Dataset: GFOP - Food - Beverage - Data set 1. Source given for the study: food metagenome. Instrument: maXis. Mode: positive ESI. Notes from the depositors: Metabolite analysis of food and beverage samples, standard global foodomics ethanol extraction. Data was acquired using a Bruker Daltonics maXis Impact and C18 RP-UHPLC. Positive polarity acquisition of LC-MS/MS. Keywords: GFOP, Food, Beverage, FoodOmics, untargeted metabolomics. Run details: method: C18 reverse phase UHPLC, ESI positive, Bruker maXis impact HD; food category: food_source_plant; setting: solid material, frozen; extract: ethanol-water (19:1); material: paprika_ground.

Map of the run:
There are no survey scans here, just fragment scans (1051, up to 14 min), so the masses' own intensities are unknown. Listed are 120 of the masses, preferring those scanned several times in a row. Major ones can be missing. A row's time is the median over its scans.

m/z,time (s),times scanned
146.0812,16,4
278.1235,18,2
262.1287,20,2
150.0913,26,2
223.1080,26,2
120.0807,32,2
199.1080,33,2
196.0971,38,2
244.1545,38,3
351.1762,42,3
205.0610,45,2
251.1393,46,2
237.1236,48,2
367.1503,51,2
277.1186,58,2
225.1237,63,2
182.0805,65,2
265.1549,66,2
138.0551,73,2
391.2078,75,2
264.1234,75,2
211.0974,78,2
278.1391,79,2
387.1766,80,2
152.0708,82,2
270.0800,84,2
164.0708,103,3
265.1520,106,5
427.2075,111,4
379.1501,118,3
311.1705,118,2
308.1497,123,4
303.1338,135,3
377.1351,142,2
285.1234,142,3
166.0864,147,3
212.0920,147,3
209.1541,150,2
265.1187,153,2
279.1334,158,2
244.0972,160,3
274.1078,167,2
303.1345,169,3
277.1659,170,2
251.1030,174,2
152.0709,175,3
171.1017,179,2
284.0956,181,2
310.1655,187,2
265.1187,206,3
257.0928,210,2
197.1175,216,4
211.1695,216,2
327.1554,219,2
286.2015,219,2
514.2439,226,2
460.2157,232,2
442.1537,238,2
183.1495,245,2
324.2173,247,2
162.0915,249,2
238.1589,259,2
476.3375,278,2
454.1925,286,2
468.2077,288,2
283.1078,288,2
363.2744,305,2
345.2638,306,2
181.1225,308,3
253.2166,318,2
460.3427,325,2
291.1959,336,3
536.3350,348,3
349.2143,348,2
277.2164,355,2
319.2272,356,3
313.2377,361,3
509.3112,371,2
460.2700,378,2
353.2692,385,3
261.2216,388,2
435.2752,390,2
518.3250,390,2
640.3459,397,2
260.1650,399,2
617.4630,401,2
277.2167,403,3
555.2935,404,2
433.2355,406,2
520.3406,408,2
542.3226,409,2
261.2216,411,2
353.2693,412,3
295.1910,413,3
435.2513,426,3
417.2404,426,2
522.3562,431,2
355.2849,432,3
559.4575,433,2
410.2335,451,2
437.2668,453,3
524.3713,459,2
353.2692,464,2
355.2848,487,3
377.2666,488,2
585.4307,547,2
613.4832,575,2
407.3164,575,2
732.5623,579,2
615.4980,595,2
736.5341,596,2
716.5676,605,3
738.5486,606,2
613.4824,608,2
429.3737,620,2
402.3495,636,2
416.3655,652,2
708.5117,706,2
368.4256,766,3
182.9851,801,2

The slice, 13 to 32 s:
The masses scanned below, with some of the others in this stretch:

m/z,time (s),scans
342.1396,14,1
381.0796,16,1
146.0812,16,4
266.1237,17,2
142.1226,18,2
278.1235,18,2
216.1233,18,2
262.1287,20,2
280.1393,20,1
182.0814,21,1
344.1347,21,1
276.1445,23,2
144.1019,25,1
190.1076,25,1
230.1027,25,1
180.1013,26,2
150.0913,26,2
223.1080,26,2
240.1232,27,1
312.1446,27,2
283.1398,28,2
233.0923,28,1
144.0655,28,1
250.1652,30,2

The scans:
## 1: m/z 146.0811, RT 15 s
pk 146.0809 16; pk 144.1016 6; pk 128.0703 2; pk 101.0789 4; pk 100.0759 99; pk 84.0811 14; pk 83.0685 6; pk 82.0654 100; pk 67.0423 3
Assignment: The ion is C6H12NO3+. (p = 1.00). Class: Carboxylic acids and derivatives.
Fragment ions: 146.0809 = C6H12NO3+ precursor; 100.0759 = C5H10NO+ (CH2O2 lost); 84.0811 = C5H10N+ (CH2O3 lost); 82.0654 = C5H8N+ (CH2O2 + H2O lost)

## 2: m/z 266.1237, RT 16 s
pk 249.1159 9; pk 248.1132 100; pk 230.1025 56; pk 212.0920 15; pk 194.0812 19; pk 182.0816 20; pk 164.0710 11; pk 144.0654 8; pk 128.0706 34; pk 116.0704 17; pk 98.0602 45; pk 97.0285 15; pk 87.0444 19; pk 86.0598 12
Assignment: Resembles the [M+H]+ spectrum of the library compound (O=CC(NCC(O)C(O)CO)C(O)C(O)C(O)CO, m/z 284.1340); the precursor differs by -H2O. 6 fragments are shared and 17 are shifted. That gives C10H20NO7+. The scaffold is a hypothesis.
Fragment ions: 248.1132 = C10H18NO6+ (H2O lost); 230.1025 = C10H16NO5+ (2 H2O lost); 212.0920 = C10H14NO4+ (3 H2O lost); 194.0812 = C10H12NO3+; 182.0816 = C9H12NO3+; 164.0710 = C9H10NO2+; 144.0654 = C6H10NO3+; 128.0706 = C6H10NO2+; 116.0704 = C5H10NO2+; 98.0602 = C5H8NO+; 97.0285 = C5H5O2+; 87.0444 = C4H7O2+; 86.0598 = C4H8NO+

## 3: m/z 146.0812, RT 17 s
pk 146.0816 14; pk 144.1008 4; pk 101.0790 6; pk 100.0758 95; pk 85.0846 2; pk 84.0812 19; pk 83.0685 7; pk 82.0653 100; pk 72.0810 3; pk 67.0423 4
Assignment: The ion is C6H12NO3+. (p = 1.00). Class: Carboxylic acids and derivatives.
Fragment ions: 146.0816 = C6H12NO3+ precursor; 100.0758 = C5H10NO+ (CH2O2 lost); 84.0812 = C5H10N+ (CH2O3 lost); 82.0653 = C5H8N+ (CH2O2 + H2O lost)

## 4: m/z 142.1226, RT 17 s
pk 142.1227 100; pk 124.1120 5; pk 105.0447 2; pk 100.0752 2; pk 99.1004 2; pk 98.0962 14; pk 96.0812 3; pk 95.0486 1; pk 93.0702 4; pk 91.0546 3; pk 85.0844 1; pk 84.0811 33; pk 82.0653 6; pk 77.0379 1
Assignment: The ion is C8H16NO+. (p = 1.00).
Fragment ions: 142.1227 = C8H16NO+ precursor; 124.1120 = C8H14N+ (H2O lost); 100.0752 = C5H10NO+ (C3H6 lost); 98.0962 = C6H12N+ (C2H4O lost); 96.0812 = C6H10N+ (C2H6O lost); 93.0702 = C7H9+; 84.0811 = C5H10N+ (C3H6O lost); 82.0653 = C5H8N+ (C3H8O lost)

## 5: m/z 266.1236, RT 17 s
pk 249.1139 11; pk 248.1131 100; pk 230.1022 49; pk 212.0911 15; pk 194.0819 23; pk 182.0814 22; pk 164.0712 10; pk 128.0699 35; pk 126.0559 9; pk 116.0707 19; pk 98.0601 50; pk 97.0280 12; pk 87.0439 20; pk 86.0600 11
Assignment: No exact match. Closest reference: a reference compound, CC(NC(C=O)C(O)C(O)C(O)CO)C(O)O ([M+H]+ 254.1234), shifted by +12.0000 (+C). 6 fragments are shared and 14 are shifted. Formula C10H19NO7, [M+H]+. The scaffold is a hypothesis.
Fragment ions: 248.1131 = C10H18NO6+ (H2O lost); 230.1022 = C10H16NO5+ (2 H2O lost); 212.0911 = C10H14NO4+ (3 H2O lost); 194.0819 = C10H12NO3+; 182.0814 = C9H12NO3+; 164.0712 = C9H10NO2+; 128.0699 = C6H10NO2+; 116.0707 = C5H10NO2+; 98.0601 = C5H8NO+; 97.0280 = C5H5O2+; 86.0600 = C4H8NO+

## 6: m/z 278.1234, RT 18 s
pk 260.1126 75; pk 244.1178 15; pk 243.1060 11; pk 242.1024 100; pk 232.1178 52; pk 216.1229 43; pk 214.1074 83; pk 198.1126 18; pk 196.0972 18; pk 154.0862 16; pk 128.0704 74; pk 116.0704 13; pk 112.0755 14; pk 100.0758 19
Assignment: Ion C11H20NO7+, likely [M+H]+ of C11H19NO7; structure open. (p = 0.98). Class: Carboxylic acids and derivatives.
Structure candidates for C11H19NO7 [M+H]+, most likely first: O=C(CN1CCCC1C(=O)O)C(O)C(O)C(O)CO 0.25; O=C(O)C1CCCN1CC1(O)OCC(O)C(O)C1O 0.12; N-(1-Deoxy-1-fructosyl)proline, O=C(O)C1CCCN1CC1(O)OC(CO)C(O)C1O 0.07; O=C(O)C1CCCN1C1C(O)OC(CO)C(O)C1O 0.05; none of these 0.51
Fragment ions: 260.1126 = C11H18NO6+ (H2O lost); 242.1024 = C11H16NO5+ (2 H2O lost); 232.1178 = C10H18NO5+ (CH2O2 lost); 216.1229 = C10H18NO4+ (CH2O3 lost); 214.1074 = C10H16NO4+ (CH2O2 + H2O lost); 198.1126 = C10H16NO3+ (CH4O4 lost); 196.0972 = C10H14NO3+; 154.0862 = C8H12NO2+; 128.0704 = C6H10NO2+; 116.0704 = C5H10NO2+; 112.0755 = C6H10NO+; 100.0758 = C5H10NO+

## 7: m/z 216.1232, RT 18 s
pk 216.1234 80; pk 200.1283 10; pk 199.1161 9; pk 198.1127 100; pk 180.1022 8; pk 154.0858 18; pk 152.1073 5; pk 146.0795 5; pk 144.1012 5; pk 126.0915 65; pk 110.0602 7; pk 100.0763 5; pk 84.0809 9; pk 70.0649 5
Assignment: The ion is C10H18NO4+. (p = 1.00).
Fragment ions: 216.1234 = C10H18NO4+ precursor; 198.1127 = C10H16NO3+ (H2O lost); 180.1022 = C10H14NO2+ (2 H2O lost); 154.0858 = C8H12NO2+ (C2H6O2 lost); 152.1073 = C9H14NO+ (CH2O2 + H2O lost); 144.1012 = C7H14NO2+ (C3H4O2 lost); 126.0915 = C7H12NO+ (C3H6O3 lost); 110.0602 = C6H8NO+; 100.0763 = C5H10NO+; 84.0809 = C5H10N+; 70.0649 = C4H8N+

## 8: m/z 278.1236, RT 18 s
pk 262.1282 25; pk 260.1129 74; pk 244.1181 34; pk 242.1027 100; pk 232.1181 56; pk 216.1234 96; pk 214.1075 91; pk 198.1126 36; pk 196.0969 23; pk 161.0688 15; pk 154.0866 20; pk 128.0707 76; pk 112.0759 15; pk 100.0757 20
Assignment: Ion C11H20NO7+, likely [M+H]+ of C11H19NO7; structure open. (p = 0.98). Class: Carboxylic acids and derivatives.
Structure candidates for C11H19NO7 [M+H]+, most likely first: O=C(CN1CCCC1C(=O)O)C(O)C(O)C(O)CO 0.25; O=C(O)C1CCCN1CC1(O)OCC(O)C(O)C1O 0.12; N-(1-Deoxy-1-fructosyl)proline, O=C(O)C1CCCN1CC1(O)OC(CO)C(O)C1O 0.07; O=C(O)C1CCCN1C1C(O)OC(CO)C(O)C1O 0.05; none of these 0.51
Fragment ions: 260.1129 = C11H18NO6+ (H2O lost); 242.1027 = C11H16NO5+ (2 H2O lost); 232.1181 = C10H18NO5+ (CH2O2 lost); 216.1234 = C10H18NO4+ (CH2O3 lost); 214.1075 = C10H16NO4+ (CH2O2 + H2O lost); 198.1126 = C10H16NO3+ (CH4O4 lost); 196.0969 = C10H14NO3+; 154.0866 = C8H12NO2+; 128.0707 = C6H10NO2+; 112.0759 = C6H10NO+; 100.0757 = C5H10NO+

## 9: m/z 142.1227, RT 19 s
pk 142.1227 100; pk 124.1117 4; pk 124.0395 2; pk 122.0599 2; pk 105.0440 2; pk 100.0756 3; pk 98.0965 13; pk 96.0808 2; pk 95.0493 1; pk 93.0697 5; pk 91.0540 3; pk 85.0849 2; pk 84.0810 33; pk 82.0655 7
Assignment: The ion is C8H16NO+. (p = 1.00).
Fragment ions: 142.1227 = C8H16NO+ precursor; 124.1117 = C8H14N+ (H2O lost); 100.0756 = C5H10NO+ (C3H6 lost); 98.0965 = C6H12N+ (C2H4O lost); 96.0808 = C6H10N+ (C2H6O lost); 93.0697 = C7H9+; 84.0810 = C5H10N+ (C3H6O lost); 82.0655 = C5H8N+ (C3H8O lost)

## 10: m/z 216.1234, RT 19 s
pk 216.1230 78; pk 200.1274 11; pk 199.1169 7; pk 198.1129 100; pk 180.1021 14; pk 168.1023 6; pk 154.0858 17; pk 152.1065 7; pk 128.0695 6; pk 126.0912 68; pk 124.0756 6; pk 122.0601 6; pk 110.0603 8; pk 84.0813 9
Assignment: The ion is C10H18NO4+. (p = 1.00).
Fragment ions: 216.1230 = C10H18NO4+ precursor; 198.1129 = C10H16NO3+ (H2O lost); 180.1021 = C10H14NO2+ (2 H2O lost); 168.1023 = C9H14NO2+ (CH4O2 lost); 154.0858 = C8H12NO2+ (C2H6O2 lost); 152.1065 = C9H14NO+ (CH2O2 + H2O lost); 126.0912 = C7H12NO+ (C3H6O3 lost); 124.0756 = C7H10NO+ (C3H8O3 lost); 122.0601 = C7H8NO+; 110.0603 = C6H8NO+; 84.0813 = C5H10N+

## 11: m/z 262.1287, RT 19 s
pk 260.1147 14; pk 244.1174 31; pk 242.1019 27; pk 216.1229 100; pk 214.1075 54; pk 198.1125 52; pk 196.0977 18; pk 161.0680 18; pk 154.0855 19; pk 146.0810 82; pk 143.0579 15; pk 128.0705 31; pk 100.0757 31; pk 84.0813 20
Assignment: The ion is C11H20NO6+. (p = 0.98).
Fragment ions: 244.1174 = C11H18NO5+ (H2O lost); 216.1229 = C10H18NO4+ (CH2O2 lost); 214.1075 = C10H16NO4+ (CH4O2 lost); 198.1125 = C10H16NO3+ (CH2O2 + H2O lost); 196.0977 = C10H14NO3+; 154.0855 = C8H12NO2+; 146.0810 = C6H12NO3+; 128.0705 = C6H10NO2+; 100.0757 = C5H10NO+; 84.0813 = C5H10N+

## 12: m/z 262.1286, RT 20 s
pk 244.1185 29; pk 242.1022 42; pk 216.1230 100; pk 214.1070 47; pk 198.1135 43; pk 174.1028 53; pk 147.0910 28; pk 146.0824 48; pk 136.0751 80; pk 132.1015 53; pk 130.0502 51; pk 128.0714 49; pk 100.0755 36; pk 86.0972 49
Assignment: Ion C11H20NO6+, likely [M+H]+ of C11H19NO6; structure open. (p = 0.96). Class: Carboxylic acids and derivatives.
Fragment ions: 244.1185 = C11H18NO5+ (H2O lost); 216.1230 = C10H18NO4+ (CH2O2 lost); 214.1070 = C10H16NO4+ (CH4O2 lost); 198.1135 = C10H16NO3+ (CH2O2 + H2O lost); 136.0751 = C8H10NO+; 132.1015 = C6H14NO2+; 130.0502 = C5H8NO3+; 128.0714 = C6H10NO2+; 100.0755 = C5H10NO+; 86.0972 = C5H12N+

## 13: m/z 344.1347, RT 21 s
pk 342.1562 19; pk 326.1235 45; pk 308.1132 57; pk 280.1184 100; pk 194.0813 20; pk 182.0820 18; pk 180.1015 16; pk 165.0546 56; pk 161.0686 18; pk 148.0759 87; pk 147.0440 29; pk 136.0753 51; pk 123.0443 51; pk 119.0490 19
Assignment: [M+H]+ of C15H21NO8; probably N-Fructosyl tyrosine, O=C(O)C(Cc1ccc(O)cc1)NCC1(O)OC(CO)C(O)C1O or a near isomer. (p = 0.81). Class: Carboxylic acids and derivatives.
Structure candidates for C15H21NO8 [M+H]+, most likely first: N-(1-deoxy-fructopyranos-1-yl)-tyrosine betaine, O=C(O)C(Cc1ccc(O)cc1)NCC1(O)OCC(O)C(O)C1O 0.16; N-Fructosyl tyrosine, O=C(O)C(Cc1ccc(O)cc1)NCC1(O)OC(CO)C(O)C1O 0.16; O=C(O)C(Cc1ccc(O)cc1)NCC(=O)C(O)C(O)C(O)CO 0.04; none of these 0.64
Fragment ions: 326.1235 = C15H20NO7+ (H2O lost); 308.1132 = C15H18NO6+ (2 H2O lost); 280.1184 = C14H18NO5+ (CH2O2 + H2O lost); 194.0813 = C10H12NO3+; 182.0820 = C9H12NO3+; 180.1015 = C10H14NO2+; 165.0546 = C9H9O3+; 148.0759 = C9H10NO+; 147.0440 = C9H7O2+; 136.0753 = C8H10NO+; 123.0443 = C7H7O2+; 119.0490 = C8H7O+

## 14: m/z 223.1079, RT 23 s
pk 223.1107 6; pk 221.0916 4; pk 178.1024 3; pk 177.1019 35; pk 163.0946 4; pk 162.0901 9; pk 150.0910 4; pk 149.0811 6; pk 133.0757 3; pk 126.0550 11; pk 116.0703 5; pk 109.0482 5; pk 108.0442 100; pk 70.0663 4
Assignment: Ion C11H15N2O3+, likely [M+H]+ of C11H14N2O3; structure open. (p = 0.91).
Fragment ions: 177.1019 = C10H13N2O+ (CH2O2 lost); 126.0550 = C6H8NO2+ (C5H7NO lost); 116.0703 = C5H10NO2+; 108.0442 = C6H6NO+

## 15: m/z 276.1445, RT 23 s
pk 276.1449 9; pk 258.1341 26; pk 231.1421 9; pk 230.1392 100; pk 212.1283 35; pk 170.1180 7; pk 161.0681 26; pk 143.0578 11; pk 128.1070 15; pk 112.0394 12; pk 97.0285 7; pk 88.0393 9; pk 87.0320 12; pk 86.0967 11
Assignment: The ion is C12H22NO6+. (p = 1.00). Class: Carboxylic acids and derivatives.
Fragment ions: 276.1449 = C12H22NO6+ precursor; 258.1341 = C12H20NO5+ (H2O lost); 230.1392 = C11H20NO4+ (CH2O2 lost); 212.1283 = C11H18NO3+ (CH2O2 + H2O lost); 170.1180 = C9H16NO2+; 128.1070 = C7H14NO+; 112.0394 = C5H6NO2+; 97.0285 = C5H5O2+; 88.0393 = C3H6NO2+; 86.0967 = C5H12N+

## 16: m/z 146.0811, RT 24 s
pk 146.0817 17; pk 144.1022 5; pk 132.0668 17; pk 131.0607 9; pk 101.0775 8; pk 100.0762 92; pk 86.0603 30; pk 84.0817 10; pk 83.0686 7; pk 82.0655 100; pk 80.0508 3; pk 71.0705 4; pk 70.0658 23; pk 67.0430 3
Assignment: Ion C6H12NO3+, likely [M+H]+ of C6H11NO3; structure open. (p = 0.94). Class: Carboxylic acids and derivatives.
Structure candidates for C6H11NO3 [M+H]+, most likely first: CN1CC(O)CC1C(=O)O 0.30; O=C(O)C1CCC(O)CN1 0.09; none of these 0.61
Fragment ions: 146.0817 = C6H12NO3+ precursor; 100.0762 = C5H10NO+ (CH2O2 lost); 86.0603 = C4H8NO+ (C2H4O2 lost); 84.0817 = C5H10N+ (CH2O3 lost); 82.0655 = C5H8N+ (CH2O2 + H2O lost); 70.0658 = C4H8N+ (C2H4O3 lost)

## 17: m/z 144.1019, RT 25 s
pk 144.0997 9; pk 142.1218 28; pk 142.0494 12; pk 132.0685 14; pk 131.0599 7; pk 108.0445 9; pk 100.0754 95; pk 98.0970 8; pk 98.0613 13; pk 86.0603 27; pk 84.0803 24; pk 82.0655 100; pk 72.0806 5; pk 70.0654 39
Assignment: The ion is C7H14NO2+. (p = 0.99).
Fragment ions: 100.0754 = C5H10NO+ (C2H4O lost); 98.0970 = C6H12N+ (CH2O2 lost); 86.0603 = C4H8NO+ (C3H6O lost); 84.0803 = C5H10N+ (C2H4O2 lost); 82.0655 = C5H8N+ (C2H6O2 lost); 72.0806 = C4H10N+ (C3H4O2 lost); 70.0654 = C4H8N+ (C3H6O2 lost)

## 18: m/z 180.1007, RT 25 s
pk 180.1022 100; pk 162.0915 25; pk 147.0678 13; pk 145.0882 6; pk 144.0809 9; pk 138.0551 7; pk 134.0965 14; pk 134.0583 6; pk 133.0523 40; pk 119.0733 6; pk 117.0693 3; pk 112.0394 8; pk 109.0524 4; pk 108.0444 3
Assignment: By mass alone: 138.0551 C7H8NO2+, 134.0965 C9H12N+, 117.0693 C9H9+, 112.0394 C5H6NO2+, 108.0444 C6H6NO+.

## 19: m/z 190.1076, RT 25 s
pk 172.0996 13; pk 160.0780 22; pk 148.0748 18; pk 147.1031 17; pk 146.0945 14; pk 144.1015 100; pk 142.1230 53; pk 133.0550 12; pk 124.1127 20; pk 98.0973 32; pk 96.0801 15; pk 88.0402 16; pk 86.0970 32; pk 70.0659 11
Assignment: The ion is C8H16NO4+. (p = 1.00). Class: Carboxylic acids and derivatives.
Fragment ions: 144.1015 = C7H14NO2+ (CH2O2 lost); 98.0973 = C6H12N+ (C2H4O4 lost); 96.0801 = C6H10N+ (C2H6O4 lost); 88.0402 = C3H6NO2+; 86.0970 = C5H12N+; 70.0659 = C4H8N+

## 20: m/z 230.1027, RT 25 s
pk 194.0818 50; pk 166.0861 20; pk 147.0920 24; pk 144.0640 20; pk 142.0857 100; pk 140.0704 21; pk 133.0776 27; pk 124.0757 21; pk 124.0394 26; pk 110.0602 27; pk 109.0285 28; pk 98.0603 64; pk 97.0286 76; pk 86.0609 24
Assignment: The ion is C10H16NO5+. (p = 1.00).
Structure candidates for C10H17NO6 [M+H-H2O]+, most likely first: Linamarin, CC(C)(C#N)OC1OC(CO)C(O)C(O)C1O 0.28; none of these 0.72
Fragment ions: 194.0818 = C10H12NO3+ (2 H2O lost); 166.0861 = C9H12NO2+ (CH2O2 + H2O lost); 142.0857 = C7H12NO2+ (C3H4O3 lost); 140.0704 = C7H10NO2+ (C3H6O3 lost); 124.0757 = C7H10NO+; 124.0394 = C6H6NO2+; 110.0602 = C6H8NO+; 109.0285 = C6H5O2+; 98.0603 = C5H8NO+; 97.0286 = C5H5O2+; 86.0609 = C4H8NO+

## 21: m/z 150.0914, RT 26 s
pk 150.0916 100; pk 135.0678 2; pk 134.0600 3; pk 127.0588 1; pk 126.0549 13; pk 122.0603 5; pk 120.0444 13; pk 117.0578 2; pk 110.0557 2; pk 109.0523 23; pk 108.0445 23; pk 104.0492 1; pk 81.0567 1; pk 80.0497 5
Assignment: The ion is C9H12NO+. (p = 0.99).
Fragment ions: 150.0916 = C9H12NO+ precursor; 134.0600 = C8H8NO+ (CH4 lost); 122.0603 = C7H8NO+ (C2H4 lost); 120.0444 = C7H6NO+ (C2H6 lost); 109.0523 = C6H7NO+•; 108.0445 = C6H6NO+ (C3H6 lost); 104.0492 = C7H6N+ (C2H6O lost); 80.0497 = C5H6N+ (C4H6O lost)

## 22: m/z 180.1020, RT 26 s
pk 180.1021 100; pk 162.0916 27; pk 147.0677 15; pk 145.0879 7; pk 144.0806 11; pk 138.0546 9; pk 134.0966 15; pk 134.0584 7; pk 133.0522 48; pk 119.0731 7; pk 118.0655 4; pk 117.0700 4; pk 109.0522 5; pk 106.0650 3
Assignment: The ion is C10H14NO2+. (p = 0.99).
Fragment ions: 180.1021 = C10H14NO2+ precursor; 162.0916 = C10H12NO+ (H2O lost); 147.0677 = C9H9NO+•; 145.0879 = C10H11N+•; 144.0806 = C10H10N+ (2 H2O lost); 138.0546 = C7H8NO2+ (C3H6 lost); 134.0966 = C9H12N+ (CH2O2 lost); 133.0522 = C8H7NO+•; 119.0731 = C8H9N+•; 118.0655 = C8H8N+ (C2H6O2 lost); 117.0700 = C9H9+ (CH5NO2 lost); 109.0522 = C6H7NO+•; 106.0650 = C7H8N+ (C3H6O2 lost)

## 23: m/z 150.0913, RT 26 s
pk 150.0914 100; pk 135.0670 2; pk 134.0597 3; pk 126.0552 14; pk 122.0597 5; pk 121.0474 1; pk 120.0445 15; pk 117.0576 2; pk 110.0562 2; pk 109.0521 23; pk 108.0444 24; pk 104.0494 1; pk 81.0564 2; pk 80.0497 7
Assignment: The ion is C9H12NO+. (p = 0.99).
Fragment ions: 150.0914 = C9H12NO+ precursor; 134.0597 = C8H8NO+ (CH4 lost); 122.0597 = C7H8NO+ (C2H4 lost); 120.0445 = C7H6NO+ (C2H6 lost); 109.0521 = C6H7NO+•; 108.0444 = C6H6NO+ (C3H6 lost); 104.0494 = C7H6N+ (C2H6O lost); 80.0497 = C5H6N+ (C4H6O lost)

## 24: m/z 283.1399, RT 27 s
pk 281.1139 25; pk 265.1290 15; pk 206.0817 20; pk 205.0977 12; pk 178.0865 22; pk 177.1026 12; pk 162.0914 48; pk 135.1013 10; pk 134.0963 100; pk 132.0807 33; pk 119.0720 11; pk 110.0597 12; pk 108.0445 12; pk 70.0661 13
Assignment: Ion C12H19N4O4+, likely [M+H]+ of C12H18N4O4; structure open. (p = 0.92). Class: Carboxylic acids and derivatives.
Fragment ions: 265.1290 = C12H17N4O3+ (H2O lost); 206.0817 = C11H12NO3+ (CH7N3O lost); 205.0977 = C11H13N2O2+ (CH6N2O2 lost); 178.0865 = C10H12NO2+; 177.1026 = C10H13N2O+; 162.0914 = C10H12NO+; 134.0963 = C9H12N+; 132.0807 = C9H10N+; 119.0720 = C8H9N+•; 110.0597 = C6H8NO+; 108.0445 = C6H6NO+; 70.0661 = C4H8N+

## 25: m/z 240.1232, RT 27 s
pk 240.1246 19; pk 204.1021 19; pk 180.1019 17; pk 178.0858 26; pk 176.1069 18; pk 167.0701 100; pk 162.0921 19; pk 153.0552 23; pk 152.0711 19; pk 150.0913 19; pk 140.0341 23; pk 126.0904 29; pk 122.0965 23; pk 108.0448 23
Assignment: Ion C12H18NO4+, likely [M+H]+ of C12H17NO4; structure open. (p = 0.92).
Fragment ions: 240.1246 = C12H18NO4+ precursor; 204.1021 = C12H14NO2+ (2 H2O lost); 180.1019 = C10H14NO2+ (C2H4O2 lost); 178.0858 = C10H12NO2+ (C2H6O2 lost); 176.1069 = C11H14NO+ (CH2O2 + H2O lost); 167.0701 = C9H11O3+ (C3H7NO lost); 162.0921 = C10H12NO+ (C2H6O3 lost); 153.0552 = C8H9O3+ (C4H9NO lost); 152.0711 = C8H10NO2+ (C4H8O2 lost); 150.0913 = C9H12NO+ (C3H6O3 lost); 140.0341 = C6H6NO3+; 126.0904 = C7H12NO+; 122.0965 = C8H12N+; 108.0448 = C6H6NO+

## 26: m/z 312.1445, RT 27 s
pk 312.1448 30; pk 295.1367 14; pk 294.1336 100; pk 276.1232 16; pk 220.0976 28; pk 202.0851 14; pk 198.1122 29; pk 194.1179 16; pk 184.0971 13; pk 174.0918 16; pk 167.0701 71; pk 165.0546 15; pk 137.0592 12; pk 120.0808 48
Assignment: Ion C15H22NO6+, likely [M+H]+ of C15H21NO6; structure open. (p = 0.89).
Fragment ions: 294.1336 = C15H20NO5+ (H2O lost); 276.1232 = C15H18NO4+ (2 H2O lost); 220.0976 = C12H14NO3+ (C3H8O3 lost); 198.1122 = C10H16NO3+; 194.1179 = C11H16NO2+; 184.0971 = C9H14NO3+; 174.0918 = C11H12NO+; 167.0701 = C9H11O3+; 165.0546 = C9H9O3+; 137.0592 = C8H9O2+; 120.0808 = C8H10N+

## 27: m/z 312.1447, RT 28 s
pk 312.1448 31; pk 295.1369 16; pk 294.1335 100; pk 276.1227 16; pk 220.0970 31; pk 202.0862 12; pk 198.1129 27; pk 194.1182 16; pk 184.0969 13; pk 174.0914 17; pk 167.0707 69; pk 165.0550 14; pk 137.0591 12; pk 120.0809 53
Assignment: Ion C15H22NO6+, likely [M+H]+ of C15H21NO6; structure open. (p = 0.89).
Fragment ions: 294.1335 = C15H20NO5+ (H2O lost); 276.1227 = C15H18NO4+ (2 H2O lost); 220.0970 = C12H14NO3+ (C3H8O3 lost); 202.0862 = C12H12NO2+; 198.1129 = C10H16NO3+; 194.1182 = C11H16NO2+; 184.0969 = C9H14NO3+; 174.0914 = C11H12NO+; 167.0707 = C9H11O3+; 165.0550 = C9H9O3+; 137.0591 = C8H9O2+; 120.0809 = C8H10N+

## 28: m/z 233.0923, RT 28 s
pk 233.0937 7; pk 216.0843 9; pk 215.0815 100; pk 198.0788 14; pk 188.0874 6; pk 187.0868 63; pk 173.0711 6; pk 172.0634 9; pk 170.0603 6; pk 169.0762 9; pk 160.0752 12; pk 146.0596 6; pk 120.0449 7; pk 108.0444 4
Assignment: Ion C12H13N2O3+, likely [M+H]+ of C12H12N2O3; structure open. (p = 0.93).
Fragment ions: 233.0937 = C12H13N2O3+ precursor; 215.0815 = C12H11N2O2+ (H2O lost); 198.0788 = C12H10N2O+•; 187.0868 = C11H11N2O+ (CH2O2 lost); 173.0711 = C10H9N2O+ (C2H4O2 lost); 170.0603 = C11H8NO+ (CH5NO2 lost); 169.0762 = C11H9N2+ (CH2O2 + H2O lost); 160.0752 = C10H10NO+ (C2H3NO2 lost); 146.0596 = C9H8NO+ (C3H5NO2 lost); 120.0449 = C7H6NO+

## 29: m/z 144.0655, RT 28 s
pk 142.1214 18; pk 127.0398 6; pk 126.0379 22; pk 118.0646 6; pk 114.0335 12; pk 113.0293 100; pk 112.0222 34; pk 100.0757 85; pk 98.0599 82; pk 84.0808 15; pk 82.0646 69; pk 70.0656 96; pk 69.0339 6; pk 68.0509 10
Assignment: Ion C6H10NO3+, likely [M+H]+ of C6H9NO3; structure open. (p = 0.80).
Fragment ions: 100.0757 = C5H10NO+ (CO2 lost); 98.0599 = C5H8NO+ (CH2O2 lost); 82.0646 = C5H8N+ (CH2O3 lost); 70.0656 = C4H8N+ (C2H2O3 lost); 69.0339 = C4H5O+ (C2H5NO2 lost)

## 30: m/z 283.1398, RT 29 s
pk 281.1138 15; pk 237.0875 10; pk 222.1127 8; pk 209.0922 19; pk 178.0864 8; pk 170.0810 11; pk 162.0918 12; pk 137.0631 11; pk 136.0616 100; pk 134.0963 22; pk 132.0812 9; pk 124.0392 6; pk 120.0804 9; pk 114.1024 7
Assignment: The ion is C12H19N4O4+. This scan alone may not settle the call.

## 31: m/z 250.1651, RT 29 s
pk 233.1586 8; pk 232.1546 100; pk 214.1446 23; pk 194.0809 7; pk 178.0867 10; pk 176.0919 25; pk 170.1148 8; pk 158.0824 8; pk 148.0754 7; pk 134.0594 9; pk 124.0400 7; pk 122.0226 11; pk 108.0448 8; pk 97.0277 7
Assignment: Ion C11H24NO5+, likely [M+H]+ of C11H23NO5; structure open. (p = 0.93). Class: Organooxygen compounds.
Structure candidates for C11H23NO5 [M+H]+, most likely first: 3,4,5,6-tetrahydroxy-2-(pentylamino)hexanal, CCCCCNC(C=O)C(O)C(O)C(O)CO 0.17; CC(C)CCNC(C=O)C(O)C(O)C(O)CO (in silico) 0.06; CC(C)CCNCC1OC(O)(CO)C(O)C1O 0.04; none of these 0.73
Fragment ions: 232.1546 = C11H22NO4+ (H2O lost); 214.1446 = C11H20NO3+ (2 H2O lost); 176.0919 = C7H14NO4+ (C4H10O lost); 148.0754 = C9H10NO+; 134.0594 = C8H8NO+; 124.0400 = C6H6NO2+; 108.0448 = C6H6NO+; 97.0277 = C5H5O2+

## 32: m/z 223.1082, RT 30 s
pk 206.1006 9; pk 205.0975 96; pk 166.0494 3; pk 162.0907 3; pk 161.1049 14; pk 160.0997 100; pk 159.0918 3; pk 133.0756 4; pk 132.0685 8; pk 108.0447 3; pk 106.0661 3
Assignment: The ion is C11H15N2O3+. (p = 0.97).
Fragment ions: 205.0975 = C11H13N2O2+ (H2O lost); 160.0997 = C10H12N2+•; 133.0756 = C8H9N2+ (C3H6O3 lost)

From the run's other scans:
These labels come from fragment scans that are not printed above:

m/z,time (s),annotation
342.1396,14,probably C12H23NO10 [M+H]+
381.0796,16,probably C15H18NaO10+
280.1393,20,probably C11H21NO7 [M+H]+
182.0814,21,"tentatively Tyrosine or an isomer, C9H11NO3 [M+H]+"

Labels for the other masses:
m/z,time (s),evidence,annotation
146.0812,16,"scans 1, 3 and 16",probably C6H11NO3 [M+H]+
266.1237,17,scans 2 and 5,probably C10H19NO7 [M+H]+
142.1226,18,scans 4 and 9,C8H16NO+
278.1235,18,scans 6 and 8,probably C11H19NO7 [M+H]+
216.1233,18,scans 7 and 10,C10H18NO4+
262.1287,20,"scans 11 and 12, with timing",probably [M+H-H2O]+ of the molecule that gives 280.1393 (C11H21NO7)
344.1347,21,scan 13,"likely N-Fructosyl tyrosine or an isomer, C15H21NO8 [M+H]+"
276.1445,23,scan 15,C12H22NO6+
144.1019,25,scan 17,C7H14NO2+
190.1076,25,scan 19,C8H16NO4+
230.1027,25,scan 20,C10H16NO5+
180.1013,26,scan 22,C10H14NO2+
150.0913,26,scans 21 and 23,C9H12NO+
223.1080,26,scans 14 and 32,probably C11H14N2O3 [M+H]+
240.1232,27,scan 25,probably C12H17NO4 [M+H]+
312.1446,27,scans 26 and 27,probably C15H21NO6 [M+H]+
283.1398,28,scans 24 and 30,probably C12H18N4O4 [M+H]+
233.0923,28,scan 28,probably C12H12N2O3 [M+H]+
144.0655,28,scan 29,probably C6H9NO3 [M+H]+
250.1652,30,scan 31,probably C11H23NO5 [M+H]+

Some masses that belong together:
- At 20 s, 2 masses probably come from one molecule, C11H21NO7: 280.1393 [M+H]+ and 262.1287 [M+H-H2O]+.